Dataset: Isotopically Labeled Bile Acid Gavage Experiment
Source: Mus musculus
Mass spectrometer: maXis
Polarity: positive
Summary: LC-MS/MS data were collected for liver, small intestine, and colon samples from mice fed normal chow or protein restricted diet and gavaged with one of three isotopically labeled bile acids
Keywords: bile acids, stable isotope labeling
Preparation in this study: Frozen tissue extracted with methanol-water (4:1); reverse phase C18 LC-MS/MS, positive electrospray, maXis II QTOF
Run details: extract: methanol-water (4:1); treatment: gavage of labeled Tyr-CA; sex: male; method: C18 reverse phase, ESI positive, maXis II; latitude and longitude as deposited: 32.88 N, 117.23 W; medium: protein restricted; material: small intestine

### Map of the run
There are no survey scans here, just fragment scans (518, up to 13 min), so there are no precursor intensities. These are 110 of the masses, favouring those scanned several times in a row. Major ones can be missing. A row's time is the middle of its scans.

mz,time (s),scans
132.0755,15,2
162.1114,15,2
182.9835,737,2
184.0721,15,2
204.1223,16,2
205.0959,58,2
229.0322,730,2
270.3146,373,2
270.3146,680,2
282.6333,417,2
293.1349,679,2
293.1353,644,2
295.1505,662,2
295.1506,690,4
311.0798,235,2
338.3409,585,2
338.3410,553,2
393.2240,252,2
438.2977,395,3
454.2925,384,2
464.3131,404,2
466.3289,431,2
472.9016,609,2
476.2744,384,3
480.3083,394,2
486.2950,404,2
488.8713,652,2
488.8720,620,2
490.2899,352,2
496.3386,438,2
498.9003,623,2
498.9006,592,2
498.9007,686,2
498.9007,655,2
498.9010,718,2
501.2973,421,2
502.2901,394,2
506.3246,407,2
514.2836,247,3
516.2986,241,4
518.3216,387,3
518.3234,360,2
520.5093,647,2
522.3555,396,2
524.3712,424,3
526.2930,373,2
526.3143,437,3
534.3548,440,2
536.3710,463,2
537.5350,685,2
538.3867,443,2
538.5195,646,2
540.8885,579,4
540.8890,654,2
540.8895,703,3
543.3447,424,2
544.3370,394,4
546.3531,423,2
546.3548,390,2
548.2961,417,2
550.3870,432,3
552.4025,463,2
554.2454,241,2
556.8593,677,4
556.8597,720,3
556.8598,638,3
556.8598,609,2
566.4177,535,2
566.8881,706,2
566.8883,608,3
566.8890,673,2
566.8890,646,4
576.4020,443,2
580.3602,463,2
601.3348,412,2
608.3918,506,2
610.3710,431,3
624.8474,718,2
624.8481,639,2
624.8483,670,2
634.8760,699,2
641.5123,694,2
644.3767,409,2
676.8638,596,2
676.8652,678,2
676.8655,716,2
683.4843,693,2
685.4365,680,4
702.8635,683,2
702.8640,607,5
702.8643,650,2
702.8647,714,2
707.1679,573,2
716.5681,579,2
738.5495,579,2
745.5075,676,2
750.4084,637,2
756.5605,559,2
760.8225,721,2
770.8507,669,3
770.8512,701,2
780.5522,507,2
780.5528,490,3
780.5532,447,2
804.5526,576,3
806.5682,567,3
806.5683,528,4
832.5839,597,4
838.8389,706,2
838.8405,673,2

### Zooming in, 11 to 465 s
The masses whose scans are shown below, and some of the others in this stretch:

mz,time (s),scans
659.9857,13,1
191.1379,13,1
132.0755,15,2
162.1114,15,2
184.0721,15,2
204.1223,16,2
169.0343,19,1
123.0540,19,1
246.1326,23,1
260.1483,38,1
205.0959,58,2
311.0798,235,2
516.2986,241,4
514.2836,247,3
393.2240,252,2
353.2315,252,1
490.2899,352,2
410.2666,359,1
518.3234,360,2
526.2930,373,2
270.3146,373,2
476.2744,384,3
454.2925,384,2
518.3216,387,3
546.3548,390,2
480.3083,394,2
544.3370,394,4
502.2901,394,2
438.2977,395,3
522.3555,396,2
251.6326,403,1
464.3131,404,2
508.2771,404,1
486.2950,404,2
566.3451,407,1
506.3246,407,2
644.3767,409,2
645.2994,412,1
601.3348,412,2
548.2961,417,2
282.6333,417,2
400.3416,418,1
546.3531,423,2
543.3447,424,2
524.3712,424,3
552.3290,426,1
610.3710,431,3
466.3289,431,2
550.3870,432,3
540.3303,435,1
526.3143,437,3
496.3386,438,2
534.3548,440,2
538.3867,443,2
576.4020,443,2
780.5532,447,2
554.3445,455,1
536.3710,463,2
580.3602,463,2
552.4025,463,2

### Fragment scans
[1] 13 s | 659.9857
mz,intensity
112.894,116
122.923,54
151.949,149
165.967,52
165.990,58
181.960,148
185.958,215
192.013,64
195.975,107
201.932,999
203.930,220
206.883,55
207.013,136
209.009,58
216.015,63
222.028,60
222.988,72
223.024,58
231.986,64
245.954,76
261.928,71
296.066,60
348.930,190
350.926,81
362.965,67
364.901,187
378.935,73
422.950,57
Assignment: Likely inorganic or metal-containing ion.

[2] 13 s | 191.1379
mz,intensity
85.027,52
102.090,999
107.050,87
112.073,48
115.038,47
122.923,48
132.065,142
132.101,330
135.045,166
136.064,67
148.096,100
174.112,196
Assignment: Tentative formulas, best first: C8H19N2O3+ 0.65. Assuming C8H19N2O3+: assigned ions: 148.096 C6H14NO3+, 132.101 C6H14NO2+, 132.065 C5H10NO3+, 102.090 C5H12NO+, 85.027 C4H5O2+.

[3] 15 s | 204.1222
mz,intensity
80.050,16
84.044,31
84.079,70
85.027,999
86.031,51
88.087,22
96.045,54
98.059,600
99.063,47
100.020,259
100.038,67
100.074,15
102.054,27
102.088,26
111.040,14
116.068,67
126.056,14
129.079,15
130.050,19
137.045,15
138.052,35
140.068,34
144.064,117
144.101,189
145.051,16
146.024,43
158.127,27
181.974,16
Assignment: Composition C9H18NO4+; not identified further.
Peak assignments: 144.101 = C7H14NO2+ (C2H4O2 lost); 144.064 = C6H10NO3+ (C3H8O lost); 100.038 = C4H6NO2+; 98.059 = C5H8NO+; 85.027 = C4H5O2+

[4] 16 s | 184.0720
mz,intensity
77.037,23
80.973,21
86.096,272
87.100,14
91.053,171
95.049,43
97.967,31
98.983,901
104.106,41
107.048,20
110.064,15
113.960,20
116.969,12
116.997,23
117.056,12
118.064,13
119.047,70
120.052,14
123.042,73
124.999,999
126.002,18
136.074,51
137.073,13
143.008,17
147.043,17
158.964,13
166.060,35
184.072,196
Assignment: Tentative: Phosphocholine (C5H14NO4P, [M+H]+), C[N+](C)(C)CCOP(=O)([O-])O, or a close isomer. Class: Organic nitrogen compounds / Organonitrogen compounds.
Peak assignments: 184.072 = C5H15NO4P+ (precursor); 166.060 = C5H13NO3P+ (H2O lost); 124.999 = C2H6O4P+ (C3H9N lost); 104.106 = C5H14NO+ (HPO3 lost); 98.983 = H4O4P+ (C5H11N lost); 86.096 = C5H12N+ (H3PO4 lost); 80.973 = H2O3P+

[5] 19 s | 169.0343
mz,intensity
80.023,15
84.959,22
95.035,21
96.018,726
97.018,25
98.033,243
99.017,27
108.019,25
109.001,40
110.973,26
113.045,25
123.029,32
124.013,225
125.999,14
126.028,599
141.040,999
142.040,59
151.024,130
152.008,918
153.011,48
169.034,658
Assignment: Likely Uric acid, O=c1[nH]c(=O)c2[nH]c(O)nc2[nH]1 (C5H4N4O3, [M+H]+). Likely class: Imidazopyrimidines.
Candidates for C5H4N4O3 [M+H]+, with the chance of each: 86% Uric acid, O=c1[nH]c(=O)c2[nH]c(O)nc2[nH]1; 4% 2,4-dihydro-1H-pyrazolo[4,3-d]pyrimidine-3,5,7-trione, O=c1[nH]c(=O)c2[nH][nH]c(=O)c2[nH]1; 10% something else
Peak assignments: 169.034 = C5H5N4O3+ (precursor); 151.024 = C5H3N4O2+ (H2O lost); 141.040 = C4H5N4O2+ (CO lost); 126.028 = C4H4N3O2+ (HNCO lost); 124.013 = C4H2N3O2+ (CH3NO lost); 98.033 = C3H4N3O+ (C2HNO2 lost); 96.018 = C3H2N3O+ (C2H3NO2 lost)

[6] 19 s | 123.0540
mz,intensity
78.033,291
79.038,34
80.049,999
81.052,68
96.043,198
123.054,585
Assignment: Losses from the precursor: HCN to 96.043, CH3NO to 78.033. Fragments with one fitting formula: 80.049 C5H6N+, 78.033 C5H4N+.

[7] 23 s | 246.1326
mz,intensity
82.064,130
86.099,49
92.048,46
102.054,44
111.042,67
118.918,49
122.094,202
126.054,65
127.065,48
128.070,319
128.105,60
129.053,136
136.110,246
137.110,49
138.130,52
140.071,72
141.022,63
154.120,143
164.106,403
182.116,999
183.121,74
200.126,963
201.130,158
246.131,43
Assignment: [M+H]+ of C11H19NO5; a weak lead is CC(C)CC(C(=O)O)N1CC(O)CC1C(=O)O or something close to it. Likely class: Carboxylic acids and derivatives.
Candidates for C11H19NO5 [M+H]+, with the chance of each: 42% CC(C)CC(C(=O)O)N1CC(O)CC1C(=O)O; 3% CC(=O)C(CCC(=O)O)NC(C(=O)O)C(C)C (in silico); 55% something else
Peak assignments: 246.131 = C11H20NO5+ (precursor); 200.126 = C10H18NO3+ (CH2O2 lost); 182.116 = C10H16NO2+ (CH2O2 + H2O lost); 164.106 = C10H14NO+; 129.053 = C6H9O3+; 128.105 = C7H14NO+; 128.070 = C6H10NO2+; 126.054 = C6H8NO2+; 111.042 = C6H7O2+; 102.054 = C4H8NO2+; 92.048 = C6H6N+; 82.064 = C5H8N+

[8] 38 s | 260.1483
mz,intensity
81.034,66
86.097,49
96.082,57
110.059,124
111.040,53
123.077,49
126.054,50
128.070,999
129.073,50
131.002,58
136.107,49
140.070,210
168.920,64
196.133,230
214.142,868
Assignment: Likely formula C12H21NO5 ([M+H]+, ion C12H22NO5+). Likely class: Carboxylic acids and derivatives.
Peak assignments: 214.142 = C11H20NO3+ (CH2O2 lost); 140.070 = C7H10NO2+; 128.070 = C6H10NO2+; 126.054 = C6H8NO2+; 110.059 = C6H8NO+; 81.034 = C5H5O+

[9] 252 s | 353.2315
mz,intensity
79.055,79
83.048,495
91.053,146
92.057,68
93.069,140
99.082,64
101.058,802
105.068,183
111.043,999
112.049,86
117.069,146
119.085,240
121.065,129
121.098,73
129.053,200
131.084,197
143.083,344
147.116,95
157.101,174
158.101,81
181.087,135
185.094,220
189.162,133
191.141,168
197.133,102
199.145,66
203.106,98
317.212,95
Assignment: [M+H]+ of C20H32O5; a weak lead is PGI2, CCCCCC(O)C=CC1C(O)CC2OC(=CCCCC(=O)O)CC21 or something close to it.
Peak assignments: 191.141 = C13H19O+; 189.162 = C14H21+; 185.094 = C13H13O+; 157.101 = C12H13+; 147.116 = C11H15+; 143.083 = C11H11+; 131.084 = C10H11+; 129.053 = C6H9O3+; 119.085 = C9H11+; 117.069 = C9H9+; 111.043 = C6H7O2+; 101.058 = C5H9O2+; 93.069 = C7H9+; 91.053 = C7H7+; 83.048 = C5H7O+

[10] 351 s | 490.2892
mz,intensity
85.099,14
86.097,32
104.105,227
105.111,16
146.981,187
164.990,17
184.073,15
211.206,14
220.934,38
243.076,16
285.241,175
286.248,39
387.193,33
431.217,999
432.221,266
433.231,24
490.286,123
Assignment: Composition C22H46NNaO7P+; not identified further.

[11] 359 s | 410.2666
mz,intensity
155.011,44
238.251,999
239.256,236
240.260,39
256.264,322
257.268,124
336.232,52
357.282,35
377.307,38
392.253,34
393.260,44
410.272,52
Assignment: Tentative composition C19H41NO6P+. The call may need more than this one scan.
Peak assignments: 238.251 = C16H32N+

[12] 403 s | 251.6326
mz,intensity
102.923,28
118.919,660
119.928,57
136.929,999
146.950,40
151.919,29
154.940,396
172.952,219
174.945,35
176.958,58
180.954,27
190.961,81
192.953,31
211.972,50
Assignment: Likely inorganic or metal-containing ion.

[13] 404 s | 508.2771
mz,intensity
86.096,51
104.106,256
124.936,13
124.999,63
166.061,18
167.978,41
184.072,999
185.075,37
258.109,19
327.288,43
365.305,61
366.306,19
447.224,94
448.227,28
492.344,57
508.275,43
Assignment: Fragments with one fitting formula: 104.106 C5H14NO+, 86.096 C5H12N+. Possible markers: 104.106 (choline).

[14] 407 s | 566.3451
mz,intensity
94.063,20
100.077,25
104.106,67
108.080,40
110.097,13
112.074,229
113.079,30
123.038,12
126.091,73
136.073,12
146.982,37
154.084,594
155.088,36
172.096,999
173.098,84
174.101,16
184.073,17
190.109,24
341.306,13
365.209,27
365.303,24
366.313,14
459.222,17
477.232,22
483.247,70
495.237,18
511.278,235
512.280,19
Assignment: Fragments with one fitting formula: 172.096 C8H14NO3+, 126.091 C7H12NO+, 104.106 C5H14NO+.

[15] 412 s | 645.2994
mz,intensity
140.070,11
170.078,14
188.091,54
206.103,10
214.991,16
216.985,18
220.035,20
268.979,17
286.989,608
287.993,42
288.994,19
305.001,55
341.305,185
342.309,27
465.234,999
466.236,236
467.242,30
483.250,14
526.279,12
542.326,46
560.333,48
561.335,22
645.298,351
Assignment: Tentative formulas, best first: C28H50KN2O12+ 0.09. Losses from the precursor: C6H12O6 to 465.234.

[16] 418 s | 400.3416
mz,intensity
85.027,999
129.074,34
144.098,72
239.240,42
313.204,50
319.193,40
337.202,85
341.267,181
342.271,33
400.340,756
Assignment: Composition C23H46NO4+; not identified further. Likely class: Fatty Acyls. This scan alone may not settle the call.
Peak assignments: 400.340 = C23H46NO4+ (precursor); 341.267 = C20H37O4+ (C3H9N lost); 85.027 = C4H5O2+

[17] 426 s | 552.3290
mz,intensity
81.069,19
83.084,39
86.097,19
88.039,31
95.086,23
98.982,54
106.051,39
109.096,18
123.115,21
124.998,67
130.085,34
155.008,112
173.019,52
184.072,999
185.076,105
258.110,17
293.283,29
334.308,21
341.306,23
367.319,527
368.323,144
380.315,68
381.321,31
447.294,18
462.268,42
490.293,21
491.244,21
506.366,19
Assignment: Tentatively the lipid LPS 20:1 (C26H50NO9P, [M+H]+).
Peak assignments: 367.319 = C23H43O3+; 184.072 = C5H15NO4P+; 173.019 = C3H10O6P+; 155.008 = C3H8O5P+; 124.998 = C2H6O4P+; 98.982 = H4O4P+

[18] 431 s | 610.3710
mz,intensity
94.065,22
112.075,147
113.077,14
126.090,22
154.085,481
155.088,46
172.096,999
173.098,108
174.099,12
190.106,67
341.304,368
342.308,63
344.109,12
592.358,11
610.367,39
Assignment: Likely formula C29H56NO10P ([M+H]+, ion C29H57NO10P+). Likely class: Glycerophospholipids.
Candidates for C29H56NO10P [M+H]+, with the chance of each: 24% CCCCCCCCCCCCCCCCCC(=O)OCC(O)COP(=O)(O)OCC(NC(=O)CCCC)C(=O)O; 3% CCCCCCCCCCCCCCCCCC(=O)OCC(O)COP(=O)(O)OCCNC(=O)CCCCC(=O)O (in silico); 73% something else
Peak assignments: 610.367 = C29H57NO10P+ (precursor); 190.106 = C8H16NO4+; 172.096 = C8H14NO3+; 154.085 = C8H12NO2+; 112.075 = C6H10NO+

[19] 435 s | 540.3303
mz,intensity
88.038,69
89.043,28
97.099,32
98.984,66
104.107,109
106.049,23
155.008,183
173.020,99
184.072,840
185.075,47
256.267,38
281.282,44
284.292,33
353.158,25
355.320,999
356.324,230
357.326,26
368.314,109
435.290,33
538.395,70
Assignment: Composition C25H51NO9P+; not identified further. Likely class: Glycerophospholipids.
Peak assignments: 368.314 = C22H42NO3+; 281.282 = C19H37O+; 184.072 = C5H15NO4P+; 173.020 = C3H10O6P+; 155.008 = C3H8O5P+; 104.107 = C5H14NO+; 98.984 = H4O4P+; 88.038 = C3H6NO2+

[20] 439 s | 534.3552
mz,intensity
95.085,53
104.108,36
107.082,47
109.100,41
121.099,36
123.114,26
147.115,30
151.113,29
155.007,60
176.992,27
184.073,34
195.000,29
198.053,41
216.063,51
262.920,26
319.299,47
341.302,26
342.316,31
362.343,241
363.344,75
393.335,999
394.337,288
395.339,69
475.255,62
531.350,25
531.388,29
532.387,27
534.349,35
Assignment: Level 3: LPE 22:2 | C27H52NO7P | [M+H]+. The chain is known only by its carbons and double bonds.
Peak assignments: 534.349 = C27H53NO7P+ (precursor); 216.063 = C12H10NO3+; 198.053 = C12H8NO2+; 109.100 = C8H13+; 95.085 = C7H11+

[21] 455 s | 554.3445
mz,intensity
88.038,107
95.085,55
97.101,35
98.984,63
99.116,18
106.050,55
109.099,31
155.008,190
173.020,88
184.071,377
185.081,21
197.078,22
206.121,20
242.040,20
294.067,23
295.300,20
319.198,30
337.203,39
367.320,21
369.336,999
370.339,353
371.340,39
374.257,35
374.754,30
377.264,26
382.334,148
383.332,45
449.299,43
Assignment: Composition C26H53NO9P+; not identified further. Likely class: Glycerophospholipids.
Peak assignments: 449.299 = C23H46O6P+; 184.071 = C5H15NO4P+; 173.020 = C3H10O6P+; 155.008 = C3H8O5P+; 98.984 = H4O4P+; 95.085 = C7H11+; 88.038 = C3H6NO2+

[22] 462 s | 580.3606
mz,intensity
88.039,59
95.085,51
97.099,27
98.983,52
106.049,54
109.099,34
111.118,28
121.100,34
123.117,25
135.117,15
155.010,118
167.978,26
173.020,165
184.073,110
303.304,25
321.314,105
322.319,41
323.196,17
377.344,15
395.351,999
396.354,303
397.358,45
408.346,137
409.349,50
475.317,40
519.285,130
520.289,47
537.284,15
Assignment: Composition C28H55NO9P+; not identified further.

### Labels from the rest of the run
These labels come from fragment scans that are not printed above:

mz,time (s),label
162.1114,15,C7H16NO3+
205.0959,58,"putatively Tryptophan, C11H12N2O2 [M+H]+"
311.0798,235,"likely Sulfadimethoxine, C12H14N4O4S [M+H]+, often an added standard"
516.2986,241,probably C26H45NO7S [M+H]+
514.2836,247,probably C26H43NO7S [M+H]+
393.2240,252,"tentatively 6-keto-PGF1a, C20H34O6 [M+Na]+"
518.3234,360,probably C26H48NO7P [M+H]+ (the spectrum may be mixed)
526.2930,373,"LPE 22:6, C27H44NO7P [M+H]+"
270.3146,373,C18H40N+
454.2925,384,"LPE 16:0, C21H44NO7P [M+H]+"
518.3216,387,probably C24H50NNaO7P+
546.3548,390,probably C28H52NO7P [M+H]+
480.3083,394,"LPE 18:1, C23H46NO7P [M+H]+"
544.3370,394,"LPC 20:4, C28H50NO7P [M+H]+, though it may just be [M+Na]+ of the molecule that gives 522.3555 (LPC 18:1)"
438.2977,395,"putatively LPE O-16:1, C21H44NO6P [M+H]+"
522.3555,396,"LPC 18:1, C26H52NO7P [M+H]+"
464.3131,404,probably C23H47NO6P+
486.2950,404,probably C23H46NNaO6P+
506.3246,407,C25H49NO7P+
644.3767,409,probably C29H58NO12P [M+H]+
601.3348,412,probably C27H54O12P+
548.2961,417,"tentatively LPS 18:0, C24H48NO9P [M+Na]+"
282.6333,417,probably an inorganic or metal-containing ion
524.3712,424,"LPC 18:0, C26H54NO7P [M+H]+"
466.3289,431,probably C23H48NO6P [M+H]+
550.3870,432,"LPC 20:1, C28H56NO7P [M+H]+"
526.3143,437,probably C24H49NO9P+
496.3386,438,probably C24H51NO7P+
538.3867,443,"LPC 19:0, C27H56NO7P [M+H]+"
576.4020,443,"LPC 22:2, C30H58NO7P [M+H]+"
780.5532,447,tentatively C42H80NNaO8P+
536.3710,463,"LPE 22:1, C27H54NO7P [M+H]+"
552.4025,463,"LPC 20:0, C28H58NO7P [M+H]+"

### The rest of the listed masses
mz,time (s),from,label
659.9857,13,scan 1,probably an inorganic or metal-containing ion
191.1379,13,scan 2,unknown
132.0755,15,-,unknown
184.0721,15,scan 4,"tentatively Phosphocholine or an isomer, C5H14NO4P [M+H]+"
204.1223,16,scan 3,C9H18NO4+
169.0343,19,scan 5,"likely Uric acid, C5H4N4O3 [M+H]+"
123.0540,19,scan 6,unknown
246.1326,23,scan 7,"tentatively CC(C)CC(C(=O)O)N1CC(O)CC1C(=O)O or an isomer, C11H19NO5 [M+H]+"
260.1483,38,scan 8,probably C12H21NO5 [M+H]+
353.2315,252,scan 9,"tentatively PGI2 or an isomer, C20H32O5 [M+H]+"
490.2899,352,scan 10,probably C22H46NNaO7P+
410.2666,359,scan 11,tentatively C19H41NO6P+
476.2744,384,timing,probably [M+Na]+ of the molecule that gives 454.2925 (LPE 16:0)
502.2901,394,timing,probably [M+Na]+ of the molecule that gives 480.3083 (LPE 18:1)
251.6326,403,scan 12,probably an inorganic or metal-containing ion
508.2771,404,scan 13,unknown
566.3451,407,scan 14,unknown
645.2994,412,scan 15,unknown
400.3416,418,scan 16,probably C23H46NO4+
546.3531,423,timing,probably [M+Na]+ of the molecule that gives 524.3712 (LPC 18:0)
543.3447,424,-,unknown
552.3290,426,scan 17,"tentatively LPS 20:1, C26H50NO9P [M+H]+"
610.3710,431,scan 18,probably C29H56NO10P [M+H]+
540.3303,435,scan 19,C25H51NO9P+
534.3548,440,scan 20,"LPE 22:2, C27H52NO7P [M+H]+"
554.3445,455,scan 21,C26H53NO9P+
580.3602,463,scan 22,probably C28H55NO9P+

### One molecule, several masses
- At 384 s, 2 masses probably come from one molecule, LPE 16:0 (C21H44NO7P): 454.2925 [M+H]+ and 476.2744 [M+Na]+.
- At 394 s, 2 masses probably come from one molecule, LPE 18:1 (C23H46NO7P): 480.3083 [M+H]+ and 502.2901 [M+Na]+.
- At 424 s, 2 masses probably come from one molecule, LPC 18:0 (C26H54NO7P): 524.3712 [M+H]+ and 546.3531 [M+Na]+.